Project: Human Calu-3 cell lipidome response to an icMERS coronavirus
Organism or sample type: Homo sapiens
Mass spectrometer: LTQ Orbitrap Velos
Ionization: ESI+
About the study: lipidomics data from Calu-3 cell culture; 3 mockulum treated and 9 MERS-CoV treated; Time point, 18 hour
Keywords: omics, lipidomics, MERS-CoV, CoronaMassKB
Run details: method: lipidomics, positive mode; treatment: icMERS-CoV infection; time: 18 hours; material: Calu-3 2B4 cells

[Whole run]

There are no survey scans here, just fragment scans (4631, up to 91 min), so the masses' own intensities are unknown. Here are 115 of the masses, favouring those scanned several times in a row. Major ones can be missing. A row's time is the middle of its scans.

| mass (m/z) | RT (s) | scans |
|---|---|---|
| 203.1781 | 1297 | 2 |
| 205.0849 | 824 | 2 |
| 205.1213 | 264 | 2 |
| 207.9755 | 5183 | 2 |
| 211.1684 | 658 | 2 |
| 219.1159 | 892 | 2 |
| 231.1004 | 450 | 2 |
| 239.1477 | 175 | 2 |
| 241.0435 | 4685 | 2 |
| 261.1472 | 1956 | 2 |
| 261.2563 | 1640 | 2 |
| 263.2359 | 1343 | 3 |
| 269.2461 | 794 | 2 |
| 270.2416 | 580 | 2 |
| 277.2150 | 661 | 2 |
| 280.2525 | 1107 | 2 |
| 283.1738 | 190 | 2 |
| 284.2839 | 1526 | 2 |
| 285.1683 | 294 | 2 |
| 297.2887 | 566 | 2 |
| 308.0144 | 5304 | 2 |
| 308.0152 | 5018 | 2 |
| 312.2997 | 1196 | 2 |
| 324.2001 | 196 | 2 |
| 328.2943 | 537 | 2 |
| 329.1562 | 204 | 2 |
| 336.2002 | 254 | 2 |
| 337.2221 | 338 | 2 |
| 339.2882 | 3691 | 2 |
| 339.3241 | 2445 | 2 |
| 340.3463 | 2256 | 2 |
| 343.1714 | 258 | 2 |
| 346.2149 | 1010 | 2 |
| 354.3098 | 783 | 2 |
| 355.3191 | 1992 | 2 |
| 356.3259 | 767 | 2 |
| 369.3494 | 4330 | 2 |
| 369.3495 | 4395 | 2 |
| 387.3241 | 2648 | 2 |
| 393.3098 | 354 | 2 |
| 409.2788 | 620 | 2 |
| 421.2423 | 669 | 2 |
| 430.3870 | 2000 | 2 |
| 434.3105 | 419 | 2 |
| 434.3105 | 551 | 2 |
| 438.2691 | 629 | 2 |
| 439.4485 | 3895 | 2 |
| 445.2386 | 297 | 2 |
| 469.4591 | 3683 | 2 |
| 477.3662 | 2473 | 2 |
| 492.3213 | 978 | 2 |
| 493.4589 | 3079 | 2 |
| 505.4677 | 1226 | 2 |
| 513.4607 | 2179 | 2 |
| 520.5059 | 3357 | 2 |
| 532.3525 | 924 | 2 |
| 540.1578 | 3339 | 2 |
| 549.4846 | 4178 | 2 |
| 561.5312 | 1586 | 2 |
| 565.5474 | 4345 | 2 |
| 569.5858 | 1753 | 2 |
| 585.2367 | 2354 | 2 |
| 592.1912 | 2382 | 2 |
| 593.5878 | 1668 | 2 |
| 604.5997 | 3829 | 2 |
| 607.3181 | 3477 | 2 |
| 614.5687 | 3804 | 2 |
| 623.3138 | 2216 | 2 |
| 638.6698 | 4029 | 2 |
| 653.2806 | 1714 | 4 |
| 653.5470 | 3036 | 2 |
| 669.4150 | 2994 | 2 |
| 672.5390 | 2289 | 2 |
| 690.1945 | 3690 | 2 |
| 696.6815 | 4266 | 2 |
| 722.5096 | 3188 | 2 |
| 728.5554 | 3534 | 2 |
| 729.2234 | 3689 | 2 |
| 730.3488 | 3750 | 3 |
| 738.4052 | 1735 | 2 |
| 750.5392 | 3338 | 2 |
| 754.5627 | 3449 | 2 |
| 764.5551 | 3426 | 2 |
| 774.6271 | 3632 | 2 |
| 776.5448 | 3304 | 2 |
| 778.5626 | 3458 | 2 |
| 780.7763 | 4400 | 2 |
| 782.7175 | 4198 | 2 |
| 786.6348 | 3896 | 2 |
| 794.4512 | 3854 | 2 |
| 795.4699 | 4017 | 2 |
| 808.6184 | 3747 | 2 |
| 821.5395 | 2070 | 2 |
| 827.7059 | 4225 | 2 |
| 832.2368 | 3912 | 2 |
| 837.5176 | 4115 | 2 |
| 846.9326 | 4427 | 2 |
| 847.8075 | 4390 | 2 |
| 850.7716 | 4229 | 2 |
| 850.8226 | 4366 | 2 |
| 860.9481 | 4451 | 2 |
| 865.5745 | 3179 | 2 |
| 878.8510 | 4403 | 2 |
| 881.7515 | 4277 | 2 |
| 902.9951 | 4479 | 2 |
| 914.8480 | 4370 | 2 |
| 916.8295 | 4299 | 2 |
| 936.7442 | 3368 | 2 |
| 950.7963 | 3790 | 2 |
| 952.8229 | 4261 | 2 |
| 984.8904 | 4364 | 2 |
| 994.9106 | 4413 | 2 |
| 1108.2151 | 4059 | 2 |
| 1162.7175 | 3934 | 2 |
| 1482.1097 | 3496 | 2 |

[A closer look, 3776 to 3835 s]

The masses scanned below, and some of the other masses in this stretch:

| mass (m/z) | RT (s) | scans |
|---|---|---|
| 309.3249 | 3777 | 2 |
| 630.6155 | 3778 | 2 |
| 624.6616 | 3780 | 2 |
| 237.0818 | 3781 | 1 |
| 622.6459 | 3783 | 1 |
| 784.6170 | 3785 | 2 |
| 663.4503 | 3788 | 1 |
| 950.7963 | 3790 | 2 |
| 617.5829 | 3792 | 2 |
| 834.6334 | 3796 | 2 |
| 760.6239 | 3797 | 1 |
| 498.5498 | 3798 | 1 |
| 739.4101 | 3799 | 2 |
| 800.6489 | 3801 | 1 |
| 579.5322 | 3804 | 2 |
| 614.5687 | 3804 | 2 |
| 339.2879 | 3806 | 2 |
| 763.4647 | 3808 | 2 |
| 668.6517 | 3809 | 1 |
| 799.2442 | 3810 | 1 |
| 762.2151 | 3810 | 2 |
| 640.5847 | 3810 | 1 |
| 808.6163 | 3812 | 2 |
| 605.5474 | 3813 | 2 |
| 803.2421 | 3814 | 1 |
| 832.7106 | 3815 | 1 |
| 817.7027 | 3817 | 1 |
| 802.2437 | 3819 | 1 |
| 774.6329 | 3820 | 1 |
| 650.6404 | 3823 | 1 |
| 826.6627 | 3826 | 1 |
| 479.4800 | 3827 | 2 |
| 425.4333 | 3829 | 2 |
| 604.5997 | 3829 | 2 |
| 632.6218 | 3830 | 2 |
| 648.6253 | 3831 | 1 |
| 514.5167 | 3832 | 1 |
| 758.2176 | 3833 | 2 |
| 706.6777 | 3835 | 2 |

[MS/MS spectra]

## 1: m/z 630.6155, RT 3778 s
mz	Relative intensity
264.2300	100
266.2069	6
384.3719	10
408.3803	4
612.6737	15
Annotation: Composition C42H80NO2+; not identified further. This scan alone may not settle the call.

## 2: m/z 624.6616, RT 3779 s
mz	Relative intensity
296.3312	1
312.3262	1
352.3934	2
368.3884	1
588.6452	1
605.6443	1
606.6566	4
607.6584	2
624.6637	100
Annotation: Likely formula C41H85NO2 ([M+H]+, ion C41H86NO2+).
Fragment ions:
296.3312: C20H42N+
312.3262: C20H42NO+
352.3934: C24H50N+
368.3884: C24H50NO+
588.6452: C41H82N+ (2 H2O lost)
624.6637: C41H86NO2+ (precursor)

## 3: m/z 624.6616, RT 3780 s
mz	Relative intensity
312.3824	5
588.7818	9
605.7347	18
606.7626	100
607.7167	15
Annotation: Composition C41H86NO2+; not identified further. This scan alone may not settle the call.

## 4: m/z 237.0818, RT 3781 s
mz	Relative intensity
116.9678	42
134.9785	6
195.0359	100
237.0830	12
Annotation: Likely inorganic or metal-containing ion.

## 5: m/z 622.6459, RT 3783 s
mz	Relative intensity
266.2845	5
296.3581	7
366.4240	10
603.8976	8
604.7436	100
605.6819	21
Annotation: Composition C41H84NO2+; not identified further. This scan alone may not settle the call.

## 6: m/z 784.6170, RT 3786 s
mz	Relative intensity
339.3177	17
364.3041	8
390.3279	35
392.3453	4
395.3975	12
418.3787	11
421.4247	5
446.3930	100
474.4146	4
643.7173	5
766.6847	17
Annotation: Composition C45H87NO7P+; not identified further. This scan alone may not settle the call.

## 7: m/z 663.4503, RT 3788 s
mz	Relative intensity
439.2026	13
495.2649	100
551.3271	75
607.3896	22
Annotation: [M+H]+ of C42H63O4P; probably Tris(2,4-di-tert-butylphenyl)phosphate, CC(C)(C)c1ccc(OP(=O)(Oc2ccc(C(C)(C)C)cc2C(C)(C)C)Oc2ccc(C(C)(C)C)cc2C(C)(C)C)c(C(C)(C)C)c1 or a near isomer. Class: Organic phosphoric acids and derivatives.
Fragment ions:
439.2026: C26H32O4P+
495.2649: C30H40O4P+
551.3271: C34H48O4P+
607.3896: C38H56O4P+ (C4H8 lost)
Candidates for C42H63O4P [M+H]+, with the chance of each:
Tris(2,4-di-tert-butylphenyl)phosphate, CC(C)(C)c1ccc(OP(=O)(Oc2ccc(C(C)(C)C)cc2C(C)(C)C)Oc2ccc(C(C)(C)C)cc2C(C)(C)C)c(C(C)(C)C)c1 40%
tris(3,5-ditert-butylphenyl) phosphate, CC(C)(C)c1cc(OP(=O)(Oc2cc(C(C)(C)C)cc(C(C)(C)C)c2)Oc2cc(C(C)(C)C)cc(C(C)(C)C)c2)cc(C(C)(C)C)c1 4%
not listed 56%

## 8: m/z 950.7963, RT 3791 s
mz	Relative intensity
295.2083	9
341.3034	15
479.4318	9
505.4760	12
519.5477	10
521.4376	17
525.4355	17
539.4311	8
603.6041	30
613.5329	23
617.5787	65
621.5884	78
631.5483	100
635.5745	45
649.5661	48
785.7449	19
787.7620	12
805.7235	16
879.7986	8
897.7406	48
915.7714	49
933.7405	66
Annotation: Composition C57H108NO9+; not identified further. This scan alone may not settle the call.

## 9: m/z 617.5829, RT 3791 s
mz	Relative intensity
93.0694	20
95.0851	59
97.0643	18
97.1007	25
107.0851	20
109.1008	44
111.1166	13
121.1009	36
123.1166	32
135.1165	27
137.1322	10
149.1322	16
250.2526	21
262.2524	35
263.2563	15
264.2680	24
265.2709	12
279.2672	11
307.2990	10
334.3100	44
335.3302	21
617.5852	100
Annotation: Ion formula probably C41H77O3+. This scan alone may not settle the call.
Fragment ions:
93.0694: C7H9+
95.0851: C7H11+
97.0643: C6H9O+
97.1007: C7H13+
107.0851: C8H11+
109.1008: C8H13+
111.1166: C8H15+
121.1009: C9H13+
123.1166: C9H15+
135.1165: C10H15+
137.1322: C10H17+
149.1322: C11H17+
279.2672: C19H35O+
307.2990: C21H39O+
335.3302: C23H43O+
617.5852: C41H77O3+ (precursor)

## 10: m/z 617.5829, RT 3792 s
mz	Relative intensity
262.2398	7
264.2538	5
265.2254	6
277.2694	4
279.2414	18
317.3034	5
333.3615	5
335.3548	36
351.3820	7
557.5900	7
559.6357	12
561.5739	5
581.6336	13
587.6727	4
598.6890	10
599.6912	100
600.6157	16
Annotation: Ion formula probably C41H77O3+. This scan alone may not settle the call.

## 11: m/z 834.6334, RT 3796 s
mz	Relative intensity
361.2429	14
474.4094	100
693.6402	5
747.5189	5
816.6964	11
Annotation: Composition C49H89NO7P+; not identified further. This scan alone may not settle the call.

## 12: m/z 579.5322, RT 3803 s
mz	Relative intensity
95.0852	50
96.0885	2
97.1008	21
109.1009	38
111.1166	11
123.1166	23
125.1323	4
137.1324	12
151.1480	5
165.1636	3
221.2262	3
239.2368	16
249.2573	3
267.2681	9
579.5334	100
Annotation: Ion formula probably C37H71O4+.
Fragment ions:
95.0852: C7H11+
97.1008: C7H13+
109.1009: C8H13+
111.1166: C8H15+
123.1166: C9H15+
125.1323: C9H17+
137.1324: C10H17+
151.1480: C11H19+
165.1636: C12H21+
221.2262: C16H29+
239.2368: C16H31O+
249.2573: C18H33+
267.2681: C18H35O+
579.5334: C37H71O4+ (precursor)

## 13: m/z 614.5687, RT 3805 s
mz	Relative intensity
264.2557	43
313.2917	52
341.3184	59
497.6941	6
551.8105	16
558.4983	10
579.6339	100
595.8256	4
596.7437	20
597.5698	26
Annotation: Ion formula probably C37H76NO5+. This scan alone may not settle the call. Some main peaks are unassigned, so the spectrum may be mixed.

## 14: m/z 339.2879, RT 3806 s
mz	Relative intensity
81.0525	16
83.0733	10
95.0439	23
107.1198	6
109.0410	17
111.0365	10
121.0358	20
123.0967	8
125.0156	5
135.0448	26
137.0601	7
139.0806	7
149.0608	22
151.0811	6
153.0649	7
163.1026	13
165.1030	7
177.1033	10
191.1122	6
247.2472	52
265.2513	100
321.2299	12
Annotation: Ion formula probably C21H39O3+. Some main peaks are unassigned, so the spectrum may be mixed.

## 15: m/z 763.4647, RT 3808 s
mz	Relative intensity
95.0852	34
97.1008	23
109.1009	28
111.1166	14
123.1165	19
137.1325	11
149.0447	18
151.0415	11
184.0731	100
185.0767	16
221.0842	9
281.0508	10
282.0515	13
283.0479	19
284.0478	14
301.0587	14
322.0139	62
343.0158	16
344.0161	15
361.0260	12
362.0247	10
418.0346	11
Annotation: By mass alone: 149.0447 C5H9O5+, 137.1325 C10H17+, 123.1165 C9H15+, 111.1166 C8H15+, 109.1009 C8H13+, 97.1008 C7H13+, 95.0852 C7H11+.

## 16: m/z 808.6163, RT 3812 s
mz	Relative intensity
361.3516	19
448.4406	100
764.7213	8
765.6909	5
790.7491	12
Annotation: Composition C47H87NO7P+; not identified further. This scan alone may not settle the call.

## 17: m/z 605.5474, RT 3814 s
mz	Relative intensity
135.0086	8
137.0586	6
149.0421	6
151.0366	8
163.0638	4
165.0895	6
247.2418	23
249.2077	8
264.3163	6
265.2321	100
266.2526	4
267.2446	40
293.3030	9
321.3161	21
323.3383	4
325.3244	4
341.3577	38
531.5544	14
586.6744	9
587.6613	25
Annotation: Ion formula probably C39H73O4+.

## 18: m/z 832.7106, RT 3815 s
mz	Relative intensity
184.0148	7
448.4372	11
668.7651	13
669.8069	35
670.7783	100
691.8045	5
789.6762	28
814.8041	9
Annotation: Ion formula probably C48H96NO9+. The selected precursor is its M+2 isotope peak.

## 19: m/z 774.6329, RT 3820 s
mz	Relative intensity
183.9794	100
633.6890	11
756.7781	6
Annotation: Ion formula probably C44H89NO7P+.

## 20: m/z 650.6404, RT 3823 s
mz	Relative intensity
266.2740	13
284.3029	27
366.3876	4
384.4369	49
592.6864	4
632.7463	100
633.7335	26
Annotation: Composition C42H84NO3+; not identified further. This scan alone may not settle the call.

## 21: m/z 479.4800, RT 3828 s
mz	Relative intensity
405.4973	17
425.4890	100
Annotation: Ion formula probably C32H63O2+. This scan alone may not settle the call. Some main peaks are unassigned, so the spectrum may be mixed.

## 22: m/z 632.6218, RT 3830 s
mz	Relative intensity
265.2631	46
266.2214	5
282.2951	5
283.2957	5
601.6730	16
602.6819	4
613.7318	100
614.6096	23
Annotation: Ion formula probably C42H80NO2+. The selected precursor is its M+2 isotope peak.

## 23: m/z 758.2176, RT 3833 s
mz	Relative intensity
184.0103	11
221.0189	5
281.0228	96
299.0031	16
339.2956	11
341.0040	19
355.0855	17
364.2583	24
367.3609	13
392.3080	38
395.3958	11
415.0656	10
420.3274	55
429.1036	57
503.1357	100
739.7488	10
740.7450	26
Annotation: Likely siloxane background ion. This scan alone may not settle the call.

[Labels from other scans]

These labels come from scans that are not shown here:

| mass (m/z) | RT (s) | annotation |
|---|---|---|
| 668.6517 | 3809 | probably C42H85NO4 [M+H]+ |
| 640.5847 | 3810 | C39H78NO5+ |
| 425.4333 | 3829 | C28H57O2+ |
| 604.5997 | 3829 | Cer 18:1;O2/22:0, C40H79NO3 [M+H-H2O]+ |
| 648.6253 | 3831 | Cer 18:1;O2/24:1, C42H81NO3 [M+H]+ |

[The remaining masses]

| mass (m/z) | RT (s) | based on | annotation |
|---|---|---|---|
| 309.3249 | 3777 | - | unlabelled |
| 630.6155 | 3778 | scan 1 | probably C42H80NO2+ |
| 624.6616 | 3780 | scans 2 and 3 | probably C41H85NO2 [M+H]+ |
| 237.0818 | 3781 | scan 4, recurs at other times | probably an inorganic or metal-containing ion (perhaps background, or a peak's tail) |
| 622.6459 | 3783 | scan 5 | probably C41H84NO2+ |
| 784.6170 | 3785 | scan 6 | probably C45H87NO7P+ |
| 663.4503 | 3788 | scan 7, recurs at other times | likely Tris(2,4-di-tert-butylphenyl)phosphate or an isomer, C42H63O4P [M+H]+, usually a lab contaminant (perhaps background, or a peak's tail) |
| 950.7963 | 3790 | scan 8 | probably C57H108NO9+ |
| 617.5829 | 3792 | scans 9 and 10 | tentatively C41H77O3+ |
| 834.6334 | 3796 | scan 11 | probably C49H89NO7P+ |
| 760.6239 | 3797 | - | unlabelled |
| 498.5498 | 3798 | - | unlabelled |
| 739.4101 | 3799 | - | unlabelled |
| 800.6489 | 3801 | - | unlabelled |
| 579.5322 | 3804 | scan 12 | tentatively C37H71O4+ |
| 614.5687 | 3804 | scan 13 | tentatively C37H76NO5+ (the spectrum may be mixed) |
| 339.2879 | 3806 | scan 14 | tentatively C21H39O3+ (the spectrum may be mixed) |
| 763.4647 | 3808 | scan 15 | unlabelled |
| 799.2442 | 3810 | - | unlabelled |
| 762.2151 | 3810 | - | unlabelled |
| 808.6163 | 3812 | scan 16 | probably C47H87NO7P+ |
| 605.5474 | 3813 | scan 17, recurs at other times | tentatively C39H73O4+ (perhaps background, or a peak's tail) |
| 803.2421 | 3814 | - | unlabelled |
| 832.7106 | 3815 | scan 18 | perhaps an isotope peak of C48H96NO9+ |
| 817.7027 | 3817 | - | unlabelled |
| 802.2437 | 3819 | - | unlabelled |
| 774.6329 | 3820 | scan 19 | tentatively C44H89NO7P+ |
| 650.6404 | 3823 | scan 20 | probably C42H84NO3+ |
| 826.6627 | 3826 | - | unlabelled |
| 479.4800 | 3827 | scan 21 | tentatively C32H63O2+ (the spectrum may be mixed) |
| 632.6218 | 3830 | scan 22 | perhaps an isotope peak of C42H80NO2+ |
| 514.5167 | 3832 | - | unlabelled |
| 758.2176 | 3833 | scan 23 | probably a siloxane background ion |
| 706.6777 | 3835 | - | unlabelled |